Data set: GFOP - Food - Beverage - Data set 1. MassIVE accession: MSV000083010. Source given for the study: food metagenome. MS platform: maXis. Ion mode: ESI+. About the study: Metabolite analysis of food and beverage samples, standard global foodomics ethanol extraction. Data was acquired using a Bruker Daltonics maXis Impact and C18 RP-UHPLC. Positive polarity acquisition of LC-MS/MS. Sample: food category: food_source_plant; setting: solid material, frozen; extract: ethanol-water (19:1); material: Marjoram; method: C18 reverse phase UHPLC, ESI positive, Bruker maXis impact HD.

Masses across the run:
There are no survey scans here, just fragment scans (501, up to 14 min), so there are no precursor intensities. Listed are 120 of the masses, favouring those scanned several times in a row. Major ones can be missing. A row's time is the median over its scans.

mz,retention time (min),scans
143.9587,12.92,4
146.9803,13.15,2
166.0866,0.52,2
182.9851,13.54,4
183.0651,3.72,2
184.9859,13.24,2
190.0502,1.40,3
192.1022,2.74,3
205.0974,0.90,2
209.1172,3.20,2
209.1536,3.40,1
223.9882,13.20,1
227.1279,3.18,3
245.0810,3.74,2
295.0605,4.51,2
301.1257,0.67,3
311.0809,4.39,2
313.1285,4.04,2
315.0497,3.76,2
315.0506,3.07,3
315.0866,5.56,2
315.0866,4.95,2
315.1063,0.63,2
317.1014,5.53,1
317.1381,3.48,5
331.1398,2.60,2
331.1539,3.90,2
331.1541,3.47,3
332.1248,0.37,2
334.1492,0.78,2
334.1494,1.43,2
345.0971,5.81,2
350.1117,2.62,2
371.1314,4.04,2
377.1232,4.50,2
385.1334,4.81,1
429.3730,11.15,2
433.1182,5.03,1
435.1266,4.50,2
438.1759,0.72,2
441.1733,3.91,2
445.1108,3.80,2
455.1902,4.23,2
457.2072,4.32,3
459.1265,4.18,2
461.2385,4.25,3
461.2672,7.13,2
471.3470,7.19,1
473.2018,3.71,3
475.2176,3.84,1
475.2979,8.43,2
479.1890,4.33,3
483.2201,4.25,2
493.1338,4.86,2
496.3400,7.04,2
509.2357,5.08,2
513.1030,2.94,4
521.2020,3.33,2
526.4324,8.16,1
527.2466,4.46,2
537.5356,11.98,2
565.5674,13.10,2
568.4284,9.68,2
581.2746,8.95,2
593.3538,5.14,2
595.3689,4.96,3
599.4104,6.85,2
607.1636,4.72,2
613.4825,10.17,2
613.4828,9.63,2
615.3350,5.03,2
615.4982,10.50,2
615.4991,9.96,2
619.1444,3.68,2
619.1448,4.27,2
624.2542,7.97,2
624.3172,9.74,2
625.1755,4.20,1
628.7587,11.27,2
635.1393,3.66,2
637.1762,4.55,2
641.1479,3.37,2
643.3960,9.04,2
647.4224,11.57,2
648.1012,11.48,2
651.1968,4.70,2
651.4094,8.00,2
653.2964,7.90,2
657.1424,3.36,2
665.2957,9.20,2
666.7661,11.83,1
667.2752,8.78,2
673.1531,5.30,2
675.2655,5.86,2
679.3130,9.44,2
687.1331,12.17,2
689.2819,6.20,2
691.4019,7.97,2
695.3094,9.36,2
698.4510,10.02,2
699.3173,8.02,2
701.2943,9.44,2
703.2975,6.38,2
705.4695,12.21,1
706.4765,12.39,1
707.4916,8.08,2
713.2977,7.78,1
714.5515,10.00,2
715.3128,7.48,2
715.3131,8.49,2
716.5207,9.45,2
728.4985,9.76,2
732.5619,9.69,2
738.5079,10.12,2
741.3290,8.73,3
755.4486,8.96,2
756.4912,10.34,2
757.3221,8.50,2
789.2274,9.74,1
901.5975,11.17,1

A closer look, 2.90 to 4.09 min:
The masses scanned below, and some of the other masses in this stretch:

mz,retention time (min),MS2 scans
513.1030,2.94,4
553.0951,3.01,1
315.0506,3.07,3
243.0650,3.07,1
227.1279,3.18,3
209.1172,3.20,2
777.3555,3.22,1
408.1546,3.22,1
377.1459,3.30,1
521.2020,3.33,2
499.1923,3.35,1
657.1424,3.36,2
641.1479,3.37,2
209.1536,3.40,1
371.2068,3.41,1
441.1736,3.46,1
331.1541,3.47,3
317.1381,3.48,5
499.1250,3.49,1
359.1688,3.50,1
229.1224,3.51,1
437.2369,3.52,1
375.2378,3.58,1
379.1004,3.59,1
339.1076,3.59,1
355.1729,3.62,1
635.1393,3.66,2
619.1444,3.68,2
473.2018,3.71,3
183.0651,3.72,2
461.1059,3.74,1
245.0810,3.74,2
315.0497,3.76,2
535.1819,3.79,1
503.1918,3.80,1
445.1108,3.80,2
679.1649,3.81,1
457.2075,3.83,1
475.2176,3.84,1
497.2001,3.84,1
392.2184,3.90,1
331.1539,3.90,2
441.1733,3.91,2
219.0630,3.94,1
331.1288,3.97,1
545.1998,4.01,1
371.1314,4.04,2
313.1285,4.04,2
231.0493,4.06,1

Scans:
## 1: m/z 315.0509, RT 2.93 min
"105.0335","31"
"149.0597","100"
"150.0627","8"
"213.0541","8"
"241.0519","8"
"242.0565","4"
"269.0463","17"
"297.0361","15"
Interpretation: Ion C16H11O7+, likely [M+H]+ of C16H10O7; structure open.

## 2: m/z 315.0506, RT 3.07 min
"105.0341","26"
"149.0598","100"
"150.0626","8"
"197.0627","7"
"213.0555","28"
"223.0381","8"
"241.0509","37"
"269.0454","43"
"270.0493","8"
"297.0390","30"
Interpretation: The ion is C16H11O7+.
Peak formulas, by exact mass: m/z 105.0341 C7H5O+ | m/z 213.0555 C13H9O3+ | m/z 241.0509 C14H9O4+ | m/z 269.0454 C15H9O5+ | m/z 297.0390 C16H9O6+

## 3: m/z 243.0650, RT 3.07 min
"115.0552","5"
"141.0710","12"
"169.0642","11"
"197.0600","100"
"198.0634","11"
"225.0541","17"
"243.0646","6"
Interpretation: Ion C14H11O4+, likely [M+H]+ of C14H10O4; structure open.
Ranked candidates for C14H10O4 [M+H]+: piceatannolquinone, O=C1C=CC(C=Cc2cc(O)cc(O)c2)=CC1=O (0.13) | Moracin M, Oc1cc(O)cc(-c2cc3ccc(O)cc3o2)c1 (0.05) | 4,5-dihydroxy-1,2-dihydroanthracene-9,10-dione, O=C1C2=C(C(=O)c3c(O)cccc31)C(O)=CCC2 (0.03) | none of these (0.79)
Peak formulas, by exact mass: m/z 115.0552 C9H7+ | m/z 141.0710 C11H9+ | m/z 169.0642 C12H9O+ | m/z 197.0600 C13H9O2+ | m/z 243.0646 precursor

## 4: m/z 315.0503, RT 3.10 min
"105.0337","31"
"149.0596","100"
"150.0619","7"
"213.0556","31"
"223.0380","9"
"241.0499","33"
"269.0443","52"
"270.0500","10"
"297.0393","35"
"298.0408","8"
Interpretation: The ion is C16H11O7+.
Peak formulas, by exact mass: m/z 105.0337 C7H5O+ | m/z 213.0556 C13H9O3+ | m/z 241.0499 C14H9O4+ | m/z 269.0443 C15H9O5+ | m/z 297.0393 C16H9O6+

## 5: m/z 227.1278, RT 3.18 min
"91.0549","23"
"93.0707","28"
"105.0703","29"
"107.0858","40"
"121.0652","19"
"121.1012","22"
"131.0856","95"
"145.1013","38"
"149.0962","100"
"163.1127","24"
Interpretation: [M+H]+ of 12-hydroxyjasmonic acid (C12H18O4); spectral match. O=C(O)CC1CCC(=O)C1CC=CCCO Regioisomers cannot be ruled out by MS2.
Peak formulas, by exact mass: m/z 91.0549 C7H7+ | m/z 93.0707 C7H9+ | m/z 105.0703 C8H9+ | m/z 107.0858 C8H11+ | m/z 121.0652 C8H9O+ | m/z 121.1012 C9H13+ | m/z 131.0856 C10H11+ | m/z 145.1013 C11H13+ | m/z 149.0962 C10H13O+ | m/z 163.1127 C11H15O+

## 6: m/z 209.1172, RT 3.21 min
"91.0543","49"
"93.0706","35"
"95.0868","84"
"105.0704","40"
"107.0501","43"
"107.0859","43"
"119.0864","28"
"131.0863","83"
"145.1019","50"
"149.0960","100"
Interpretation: Comes out with scan 5, and the two masses fit one molecule, C12H18O4, as [M+H]+ there and [M+H-H2O]+ here. Tentatively 12-hydroxyjasmonic acid, O=C(O)CC1CCC(=O)C1CC=CCCO or a related isomer (C12H18O4, [M+H-H2O]+).
Ranked candidates for C12H18O4 [M+H-H2O]+: 12-hydroxyjasmonic acid, O=C(O)CC1CCC(=O)C1CC=CCCO (0.22) | 4'-hydroxyjasmonic acid, CC(O)C=CCC1C(=O)CCC1CC(=O)O (0.06) | none of these (0.72)
Peak formulas, by exact mass: m/z 91.0543 C7H7+ | m/z 93.0706 C7H9+ | m/z 105.0704 C8H9+ | m/z 107.0501 C7H7O+ | m/z 107.0859 C8H11+ | m/z 119.0864 C9H11+ | m/z 131.0863 C10H11+ | m/z 145.1019 C11H13+ | m/z 149.0960 C10H13O+

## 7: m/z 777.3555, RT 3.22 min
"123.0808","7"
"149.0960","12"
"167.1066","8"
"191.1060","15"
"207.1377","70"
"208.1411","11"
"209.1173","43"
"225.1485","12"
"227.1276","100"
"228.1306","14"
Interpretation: Ion formula probably C36H57O18+.
Peak formulas, by exact mass: m/z 123.0808 C8H11O+ | m/z 149.0960 C10H13O+ | m/z 167.1066 C10H15O2+ | m/z 207.1377 C13H19O2+ | m/z 209.1173 C12H17O3+ | m/z 225.1485 C13H21O3+ | m/z 227.1276 C12H19O4+

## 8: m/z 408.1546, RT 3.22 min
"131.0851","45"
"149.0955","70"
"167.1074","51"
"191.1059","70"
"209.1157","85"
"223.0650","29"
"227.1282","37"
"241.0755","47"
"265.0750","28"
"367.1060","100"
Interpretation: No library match. Formula: undetermined. Fragments with one fitting formula: 167.1074 C10H15O2+.

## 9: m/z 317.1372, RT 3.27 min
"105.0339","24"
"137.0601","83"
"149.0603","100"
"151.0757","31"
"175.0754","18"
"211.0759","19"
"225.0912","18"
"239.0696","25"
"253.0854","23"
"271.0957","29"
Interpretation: Ion C18H21O5+, likely [M+H]+ of C18H20O5; structure open.
Peak formulas, by exact mass: m/z 105.0339 C7H5O+ | m/z 137.0601 C8H9O2+ | m/z 149.0603 C9H9O2+ | m/z 151.0757 C9H11O2+ | m/z 175.0754 C11H11O2+ | m/z 211.0759 C14H11O2+ | m/z 225.0912 C15H13O2+

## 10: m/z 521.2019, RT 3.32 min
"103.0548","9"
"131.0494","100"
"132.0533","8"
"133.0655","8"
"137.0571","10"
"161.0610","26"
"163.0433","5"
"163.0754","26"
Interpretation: The ion is C26H33O11+. A better scan would help confirm this.
Ranked candidates for C26H32O11 [M+H]+: Dehydrodiconiferyl alcohol 4-O-beta-D-glucopyranoside, COc1cc(C2Oc3c(OC)cc(C=CCO)cc3C2CO)ccc1OC1OC(CO)C(O)C(O)C1O (0.16) | none of these (0.84)
Peak formulas, by exact mass: m/z 103.0548 C8H7+ | m/z 131.0494 C9H7O+ | m/z 133.0655 C9H9O+ | m/z 161.0610 C10H9O2+ | m/z 163.0754 C10H11O2+

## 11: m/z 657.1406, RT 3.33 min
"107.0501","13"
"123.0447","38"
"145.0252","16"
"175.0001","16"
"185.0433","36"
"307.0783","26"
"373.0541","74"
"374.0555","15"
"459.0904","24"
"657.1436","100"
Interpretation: Ion C29H30NaO16+, likely [M+Na]+ of C29H30O16; structure open. Likely class: Tannins.
Peak formulas, by exact mass: m/z 107.0501 C7H7O+ | m/z 123.0447 C7H7O2+ | m/z 175.0001 C7H4NaO4+ | m/z 185.0433 C6H10NaO5+ | m/z 373.0541 C16H14NaO9+ | m/z 459.0904 C20H20NaO11+ | m/z 657.1436 precursor

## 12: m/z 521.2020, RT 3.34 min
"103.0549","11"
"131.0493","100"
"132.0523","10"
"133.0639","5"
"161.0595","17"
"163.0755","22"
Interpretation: The ion is C26H33O11+.
Peak formulas, by exact mass: m/z 103.0549 C8H7+ | m/z 131.0493 C9H7O+ | m/z 161.0595 C10H9O2+ | m/z 163.0755 C10H11O2+

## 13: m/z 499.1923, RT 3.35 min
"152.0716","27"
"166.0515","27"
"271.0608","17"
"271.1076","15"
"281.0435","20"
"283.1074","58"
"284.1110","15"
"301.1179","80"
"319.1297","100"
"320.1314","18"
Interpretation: Ion C22H31N2O11+, likely [M+H]+ of C22H30N2O11; structure open.
Peak formulas, by exact mass: m/z 152.0716 C8H10NO2+ | m/z 271.0608 C15H11O5+ | m/z 271.1076 C15H15N2O3+ | m/z 301.1179 C16H17N2O4+ | m/z 319.1297 C16H19N2O5+

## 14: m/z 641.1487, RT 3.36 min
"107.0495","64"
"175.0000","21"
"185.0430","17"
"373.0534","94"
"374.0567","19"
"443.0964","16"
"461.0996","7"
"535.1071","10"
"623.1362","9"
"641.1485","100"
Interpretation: Ion formula probably C31H29O15+. A better scan would help confirm this.

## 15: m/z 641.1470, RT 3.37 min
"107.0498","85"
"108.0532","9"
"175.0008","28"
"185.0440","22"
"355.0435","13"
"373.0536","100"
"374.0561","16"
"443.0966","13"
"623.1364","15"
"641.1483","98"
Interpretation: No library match. Formula: undetermined. Losses from the precursor: H2O to 623.1364. Fragments with one fitting formula: 107.0498 C7H7O+.

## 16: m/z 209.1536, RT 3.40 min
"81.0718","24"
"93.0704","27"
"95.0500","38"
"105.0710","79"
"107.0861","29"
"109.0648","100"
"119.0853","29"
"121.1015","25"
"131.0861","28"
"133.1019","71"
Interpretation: Ion C13H21O2+, likely [M+H]+ of C13H20O2; structure open.
Peak formulas, by exact mass: m/z 93.0704 C7H9+ | m/z 95.0500 C6H7O+ | m/z 105.0710 C8H9+ | m/z 107.0861 C8H11+ | m/z 109.0648 C7H9O+ | m/z 119.0853 C9H11+ | m/z 121.1015 C9H13+ | m/z 131.0861 C10H11+ | m/z 133.1019 C10H13+

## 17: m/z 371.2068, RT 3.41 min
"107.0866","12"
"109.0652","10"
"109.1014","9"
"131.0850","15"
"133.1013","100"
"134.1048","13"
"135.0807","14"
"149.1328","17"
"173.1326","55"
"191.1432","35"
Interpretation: Ion C19H31O7+, likely [M+H]+ of C19H30O7; structure open. Likely class: Prenol lipids.
Peak formulas, by exact mass: m/z 107.0866 C8H11+ | m/z 109.0652 C7H9O+ | m/z 109.1014 C8H13+ | m/z 131.0850 C10H11+ | m/z 133.1013 C10H13+ | m/z 135.0807 C9H11O+ | m/z 149.1328 C11H17+ | m/z 173.1326 C13H17+ | m/z 191.1432 C13H19O+

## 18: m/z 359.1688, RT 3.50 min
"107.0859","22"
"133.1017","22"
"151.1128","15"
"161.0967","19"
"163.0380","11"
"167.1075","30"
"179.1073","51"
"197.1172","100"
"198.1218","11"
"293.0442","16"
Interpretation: Ion C17H27O8+, likely [M+H]+ of C17H26O8; structure open.
Peak formulas, by exact mass: m/z 107.0859 C8H11+ | m/z 133.1017 C10H13+ | m/z 151.1128 C10H15O+ | m/z 161.0967 C11H13O+ | m/z 167.1075 C10H15O2+ | m/z 179.1073 C11H15O2+ | m/z 197.1172 C11H17O3+

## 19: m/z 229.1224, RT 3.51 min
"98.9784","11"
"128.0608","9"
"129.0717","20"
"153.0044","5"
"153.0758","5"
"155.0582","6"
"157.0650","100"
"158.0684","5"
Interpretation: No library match. Candidate ion formulas, none certain: C15H17O2+ 0.46.

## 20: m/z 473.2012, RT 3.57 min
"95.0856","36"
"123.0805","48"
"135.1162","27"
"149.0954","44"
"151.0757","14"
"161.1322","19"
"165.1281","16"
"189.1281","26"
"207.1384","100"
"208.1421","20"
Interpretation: Ion C22H33O11+, likely [M+H]+ of C22H32O11; structure open.
Peak formulas, by exact mass: m/z 95.0856 C7H11+ | m/z 123.0805 C8H11O+ | m/z 135.1162 C10H15+ | m/z 149.0954 C10H13O+ | m/z 151.0757 C9H11O2+ | m/z 161.1322 C12H17+ | m/z 165.1281 C11H17O+ | m/z 189.1281 C13H17O+ | m/z 207.1384 C13H19O2+

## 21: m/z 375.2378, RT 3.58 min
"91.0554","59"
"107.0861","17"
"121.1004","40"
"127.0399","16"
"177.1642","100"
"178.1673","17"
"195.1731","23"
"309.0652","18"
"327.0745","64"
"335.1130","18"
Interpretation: Ion C19H35O7+, likely [M+H]+ of C19H34O7; structure open.

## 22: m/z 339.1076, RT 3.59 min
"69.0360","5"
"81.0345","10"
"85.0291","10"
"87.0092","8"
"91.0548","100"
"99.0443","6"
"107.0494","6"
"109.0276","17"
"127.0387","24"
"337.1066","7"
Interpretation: The ion is C16H19O8+.
Peak formulas, by exact mass: m/z 81.0345 C5H5O+ | m/z 85.0291 C4H5O2+ | m/z 91.0548 C7H7+ | m/z 99.0443 C5H7O2+ | m/z 107.0494 C7H7O+ | m/z 127.0387 C6H7O3+

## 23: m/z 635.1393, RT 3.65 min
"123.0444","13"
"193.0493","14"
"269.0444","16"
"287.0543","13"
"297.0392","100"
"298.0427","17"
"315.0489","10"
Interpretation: Ion formula probably C32H27O14+.
Peak formulas, by exact mass: m/z 123.0444 C7H7O2+ | m/z 193.0493 C10H9O4+ | m/z 269.0444 C15H9O5+ | m/z 297.0392 C16H9O6+

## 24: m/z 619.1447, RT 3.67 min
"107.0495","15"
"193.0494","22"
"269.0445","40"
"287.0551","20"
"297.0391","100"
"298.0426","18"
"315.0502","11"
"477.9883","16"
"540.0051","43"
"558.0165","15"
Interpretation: Ion formula probably C32H27O13+.
Peak formulas, by exact mass: m/z 107.0495 C7H7O+ | m/z 193.0494 C10H9O4+ | m/z 269.0445 C15H9O5+ | m/z 287.0551 C15H11O6+ | m/z 297.0391 C16H9O6+ | m/z 315.0502 C16H11O7+

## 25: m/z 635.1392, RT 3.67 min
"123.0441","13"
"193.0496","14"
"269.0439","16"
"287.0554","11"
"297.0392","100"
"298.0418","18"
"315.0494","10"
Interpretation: Ion formula probably C32H27O14+.
Peak formulas, by exact mass: m/z 123.0441 C7H7O2+ | m/z 193.0496 C10H9O4+ | m/z 287.0554 C15H11O6+ | m/z 297.0392 C16H9O6+ | m/z 315.0494 C16H11O7+

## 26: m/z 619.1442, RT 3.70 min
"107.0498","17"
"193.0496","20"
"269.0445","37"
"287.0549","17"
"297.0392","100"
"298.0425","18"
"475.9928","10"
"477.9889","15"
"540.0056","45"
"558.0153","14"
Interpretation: Ion formula probably C32H27O13+.
Peak formulas, by exact mass: m/z 107.0498 C7H7O+ | m/z 193.0496 C10H9O4+ | m/z 269.0445 C15H9O5+ | m/z 287.0549 C15H11O6+ | m/z 297.0392 C16H9O6+

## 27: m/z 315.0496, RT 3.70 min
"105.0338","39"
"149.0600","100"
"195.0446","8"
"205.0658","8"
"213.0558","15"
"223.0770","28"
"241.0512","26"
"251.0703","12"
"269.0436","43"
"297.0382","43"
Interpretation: Ion C16H11O7+, likely [M+H]+ of C16H10O7; structure open.

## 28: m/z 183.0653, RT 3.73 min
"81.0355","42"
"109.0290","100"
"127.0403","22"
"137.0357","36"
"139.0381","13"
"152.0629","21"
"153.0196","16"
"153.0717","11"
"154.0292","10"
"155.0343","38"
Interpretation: The ion is C9H11O4+. May be an in-source fragment.

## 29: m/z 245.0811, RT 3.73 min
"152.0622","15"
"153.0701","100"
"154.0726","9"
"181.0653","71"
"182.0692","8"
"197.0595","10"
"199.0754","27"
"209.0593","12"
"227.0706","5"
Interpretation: Tentatively piceatannol, Oc1cc(O)cc(C=Cc2ccc(O)c(O)c2)c1 or a related isomer (C14H12O4, [M+H]+).
Ranked candidates for C14H12O4 [M+H]+: piceatannol, Oc1cc(O)cc(C=Cc2ccc(O)c(O)c2)c1 (0.38) | 4-[(E)-2-(3,4-dihydroxyphenyl)ethenyl]benzene-1,2-diol, Oc1ccc(C=Cc2ccc(O)c(O)c2)cc1O (0.16) | 3-[2-(2,3-dihydroxyphenyl)ethenyl]benzene-1,2-diol, Oc1cccc(C=Cc2cccc(O)c2O)c1O (0.10) | 9,10-dihydroanthracene-1,2,5,6-tetrol, Oc1ccc2c(c1O)Cc1ccc(O)c(O)c1C2 (0.07) | 9,10-dihydrophenanthrene-2,3,5,6-tetrol, Oc1cc2c(cc1O)-c1c(ccc(O)c1O)CC2 (0.07) | none of these (0.22)
Peak formulas, by exact mass: m/z 152.0622 C12H8+• | m/z 153.0701 C12H9+ | m/z 181.0653 C13H9O+ | m/z 197.0595 C13H9O2+ | m/z 199.0754 C13H11O2+ | m/z 209.0593 C14H9O2+ | m/z 227.0706 C14H11O3+

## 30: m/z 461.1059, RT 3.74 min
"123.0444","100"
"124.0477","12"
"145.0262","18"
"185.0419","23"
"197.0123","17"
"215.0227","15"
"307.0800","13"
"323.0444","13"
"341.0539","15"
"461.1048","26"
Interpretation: Tentatively Oreganol, O=C(OCc1ccc(OC2OC(CO)C(O)C(O)C2O)c(O)c1)c1ccc(O)c(O)c1 or a related isomer (C20H22O11, [M+Na]+).
Ranked candidates for C20H22O11 [M+Na]+: Oreganol, O=C(OCc1ccc(OC2OC(CO)C(O)C(O)C2O)c(O)c1)c1ccc(O)c(O)c1 (0.34) | none of these (0.66)
Peak formulas, by exact mass: m/z 123.0444 C7H7O2+ | m/z 145.0262 C7H6NaO2+ | m/z 185.0419 C6H10NaO5+ | m/z 307.0800 C13H16NaO7+ | m/z 461.1048 precursor

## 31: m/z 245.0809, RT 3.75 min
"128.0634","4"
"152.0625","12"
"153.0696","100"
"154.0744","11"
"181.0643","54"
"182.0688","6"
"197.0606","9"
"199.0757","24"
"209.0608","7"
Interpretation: Tentatively piceatannol, Oc1cc(O)cc(C=Cc2ccc(O)c(O)c2)c1 or a related isomer (C14H12O4, [M+H]+).
Ranked candidates for C14H12O4 [M+H]+: piceatannol, Oc1cc(O)cc(C=Cc2ccc(O)c(O)c2)c1 (0.38) | 4-[(E)-2-(3,4-dihydroxyphenyl)ethenyl]benzene-1,2-diol, Oc1ccc(C=Cc2ccc(O)c(O)c2)cc1O (0.16) | 3-[2-(2,3-dihydroxyphenyl)ethenyl]benzene-1,2-diol, Oc1cccc(C=Cc2cccc(O)c2O)c1O (0.10) | 9,10-dihydroanthracene-1,2,5,6-tetrol, Oc1ccc2c(c1O)Cc1ccc(O)c(O)c1C2 (0.07) | 9,10-dihydrophenanthrene-2,3,5,6-tetrol, Oc1cc2c(cc1O)-c1c(ccc(O)c1O)CC2 (0.07) | none of these (0.22)
Peak formulas, by exact mass: m/z 152.0625 C12H8+• | m/z 153.0696 C12H9+ | m/z 181.0643 C13H9O+ | m/z 197.0606 C13H9O2+ | m/z 199.0757 C13H11O2+ | m/z 209.0608 C14H9O2+

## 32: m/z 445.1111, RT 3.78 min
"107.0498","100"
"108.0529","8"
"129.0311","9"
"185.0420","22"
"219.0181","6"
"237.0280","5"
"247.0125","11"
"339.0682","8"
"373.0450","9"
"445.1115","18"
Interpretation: Ion C20H22NaO10+, likely [M+Na]+ of C20H22O10; structure open. A better scan would help confirm this.
Ranked candidates for C20H22O10 [M+Na]+: Amburoside A, O=C(OCc1ccc(OC2OC(CO)C(O)C(O)C2O)cc1)c1ccc(O)c(O)c1 (0.37) | none of these (0.63)
Peak formulas, by exact mass: m/z 107.0498 C7H7O+ | m/z 129.0311 C7H6NaO+ | m/z 185.0420 C6H10NaO5+ | m/z 339.0682 C13H16NaO9+ | m/z 445.1115 precursor

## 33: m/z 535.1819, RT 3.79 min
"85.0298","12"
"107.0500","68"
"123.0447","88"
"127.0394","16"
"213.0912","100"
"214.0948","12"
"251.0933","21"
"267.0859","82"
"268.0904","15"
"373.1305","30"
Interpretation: The ion is C26H31O12+. Likely class: Organooxygen compounds.
Peak formulas, by exact mass: m/z 107.0500 C7H7O+ | m/z 123.0447 C7H7O2+ | m/z 127.0394 C6H7O3+ | m/z 213.0912 C14H13O2+

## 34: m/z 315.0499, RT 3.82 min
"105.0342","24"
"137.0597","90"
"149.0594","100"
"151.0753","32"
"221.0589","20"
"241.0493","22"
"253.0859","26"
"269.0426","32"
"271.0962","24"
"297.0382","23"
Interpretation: Ion formula probably C16H11O7+.

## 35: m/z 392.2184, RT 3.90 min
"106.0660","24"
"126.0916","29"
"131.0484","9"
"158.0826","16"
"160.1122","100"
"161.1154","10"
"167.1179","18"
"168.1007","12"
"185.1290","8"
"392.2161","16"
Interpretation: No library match. Formula: undetermined. Fragments with one fitting formula: 167.1179 C9H15N2O+, 160.1122 C11H14N+, 126.0916 C7H12NO+.

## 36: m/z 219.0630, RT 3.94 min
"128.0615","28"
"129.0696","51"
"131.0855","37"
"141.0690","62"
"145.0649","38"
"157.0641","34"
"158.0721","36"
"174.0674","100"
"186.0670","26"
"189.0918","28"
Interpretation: Ion formula probably C10H12NaO4+. Another ion of the same compound would help confirm this. Some main peaks are unassigned, so the spectrum may be mixed.

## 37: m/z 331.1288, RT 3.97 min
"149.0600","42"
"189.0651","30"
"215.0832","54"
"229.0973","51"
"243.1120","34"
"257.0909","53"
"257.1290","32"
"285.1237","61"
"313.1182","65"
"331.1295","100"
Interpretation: The ion is C17H19N2O5+.

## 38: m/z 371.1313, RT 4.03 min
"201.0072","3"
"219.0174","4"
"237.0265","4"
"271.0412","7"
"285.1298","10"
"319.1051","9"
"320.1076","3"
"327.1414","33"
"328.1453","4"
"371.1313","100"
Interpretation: Ion C15H24NaO9+, likely [M+Na]+ of C15H24O9; structure open.

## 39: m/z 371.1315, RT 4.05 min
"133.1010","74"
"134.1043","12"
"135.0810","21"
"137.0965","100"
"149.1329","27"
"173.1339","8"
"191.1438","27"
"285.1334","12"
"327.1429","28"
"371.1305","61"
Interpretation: Ion C15H24NaO9+, likely [M+Na]+ of C15H24O9; structure open. A better scan would help confirm this.
Ranked candidates for C15H24O9 [M+Na]+: CCC=CCCOC1OC(COC(=O)CC(=O)O)C(O)C(O)C1O (0.35) | none of these (0.65)
Peak formulas, by exact mass: m/z 133.1010 C10H13+ | m/z 135.0810 C9H11O+ | m/z 137.0965 C9H13O+ | m/z 149.1329 C11H17+ | m/z 191.1438 C13H19O+ | m/z 285.1334 C14H21O6+ | m/z 327.1429 C14H24NaO7+ | m/z 371.1305 precursor

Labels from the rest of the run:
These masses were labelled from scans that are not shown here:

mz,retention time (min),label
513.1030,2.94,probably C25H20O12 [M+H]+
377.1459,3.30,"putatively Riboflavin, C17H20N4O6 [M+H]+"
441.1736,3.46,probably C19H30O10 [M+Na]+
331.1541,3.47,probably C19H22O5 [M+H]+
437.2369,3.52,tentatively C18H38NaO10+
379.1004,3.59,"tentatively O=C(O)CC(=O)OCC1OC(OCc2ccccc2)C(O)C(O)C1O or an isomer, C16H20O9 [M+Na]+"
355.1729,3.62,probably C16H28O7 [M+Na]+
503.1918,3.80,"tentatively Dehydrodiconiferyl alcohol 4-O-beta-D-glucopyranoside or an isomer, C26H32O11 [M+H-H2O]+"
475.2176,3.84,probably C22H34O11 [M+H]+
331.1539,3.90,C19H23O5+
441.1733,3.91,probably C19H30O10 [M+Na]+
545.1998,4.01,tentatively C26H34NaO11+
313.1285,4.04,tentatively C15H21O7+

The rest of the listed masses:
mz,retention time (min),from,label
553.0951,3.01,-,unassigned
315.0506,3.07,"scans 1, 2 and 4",probably C16H10O7 [M+H]+
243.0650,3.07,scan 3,probably C14H10O4 [M+H]+
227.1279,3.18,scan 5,"putatively 12-hydroxyjasmonic acid, C12H18O4 [M+H]+"
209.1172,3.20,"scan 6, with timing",probably [M+H-H2O]+ of the molecule that gives 227.1279 (putatively 12-hydroxyjasmonic acid)
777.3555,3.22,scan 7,tentatively C36H57O18+
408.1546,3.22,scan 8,unassigned
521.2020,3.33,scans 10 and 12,probably C26H33O11+
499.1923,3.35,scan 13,probably C22H30N2O11 [M+H]+
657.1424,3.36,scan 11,probably C29H30O16 [M+Na]+
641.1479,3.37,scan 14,tentatively C31H29O15+
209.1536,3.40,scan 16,probably C13H20O2 [M+H]+
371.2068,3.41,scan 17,probably C19H30O7 [M+H]+
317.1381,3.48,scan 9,probably C18H20O5 [M+H]+
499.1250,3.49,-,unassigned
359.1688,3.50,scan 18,probably C17H26O8 [M+H]+
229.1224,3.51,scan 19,unassigned
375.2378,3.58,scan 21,probably C19H34O7 [M+H]+
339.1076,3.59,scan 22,C16H19O8+
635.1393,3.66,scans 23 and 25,tentatively C32H27O14+
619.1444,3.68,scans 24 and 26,tentatively C32H27O13+
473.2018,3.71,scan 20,probably C22H32O11 [M+H]+
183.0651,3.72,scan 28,probably C9H11O4+
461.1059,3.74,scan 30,"tentatively Oreganol or an isomer, C20H22O11 [M+Na]+"
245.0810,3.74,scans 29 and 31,"tentatively piceatannol or an isomer, C14H12O4 [M+H]+"
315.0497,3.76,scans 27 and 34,probably C16H10O7 [M+H]+
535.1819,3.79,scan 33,C26H31O12+
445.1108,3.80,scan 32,probably C20H22O10 [M+Na]+
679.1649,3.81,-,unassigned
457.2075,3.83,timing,probably [M+H-H2O]+ of the molecule that gives 475.2176 (C22H34O11)
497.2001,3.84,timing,probably [M+Na]+ of the molecule that gives 475.2176 (C22H34O11)
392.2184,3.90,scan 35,unassigned
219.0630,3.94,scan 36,tentatively C10H12NaO4+ (the spectrum may be mixed)
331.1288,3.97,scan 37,probably C17H19N2O5+
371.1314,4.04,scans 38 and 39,probably C15H24O9 [M+Na]+
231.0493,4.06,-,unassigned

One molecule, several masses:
- At 3.18 min, 2 masses probably come from one molecule, putatively 12-hydroxyjasmonic acid (C12H18O4): 227.1279 [M+H]+ and 209.1172 [M+H-H2O]+.
- At 3.84 min, 3 masses probably come from one molecule, C22H34O11: 475.2176 [M+H]+, 497.2001 [M+Na]+ and 457.2075 [M+H-H2O]+.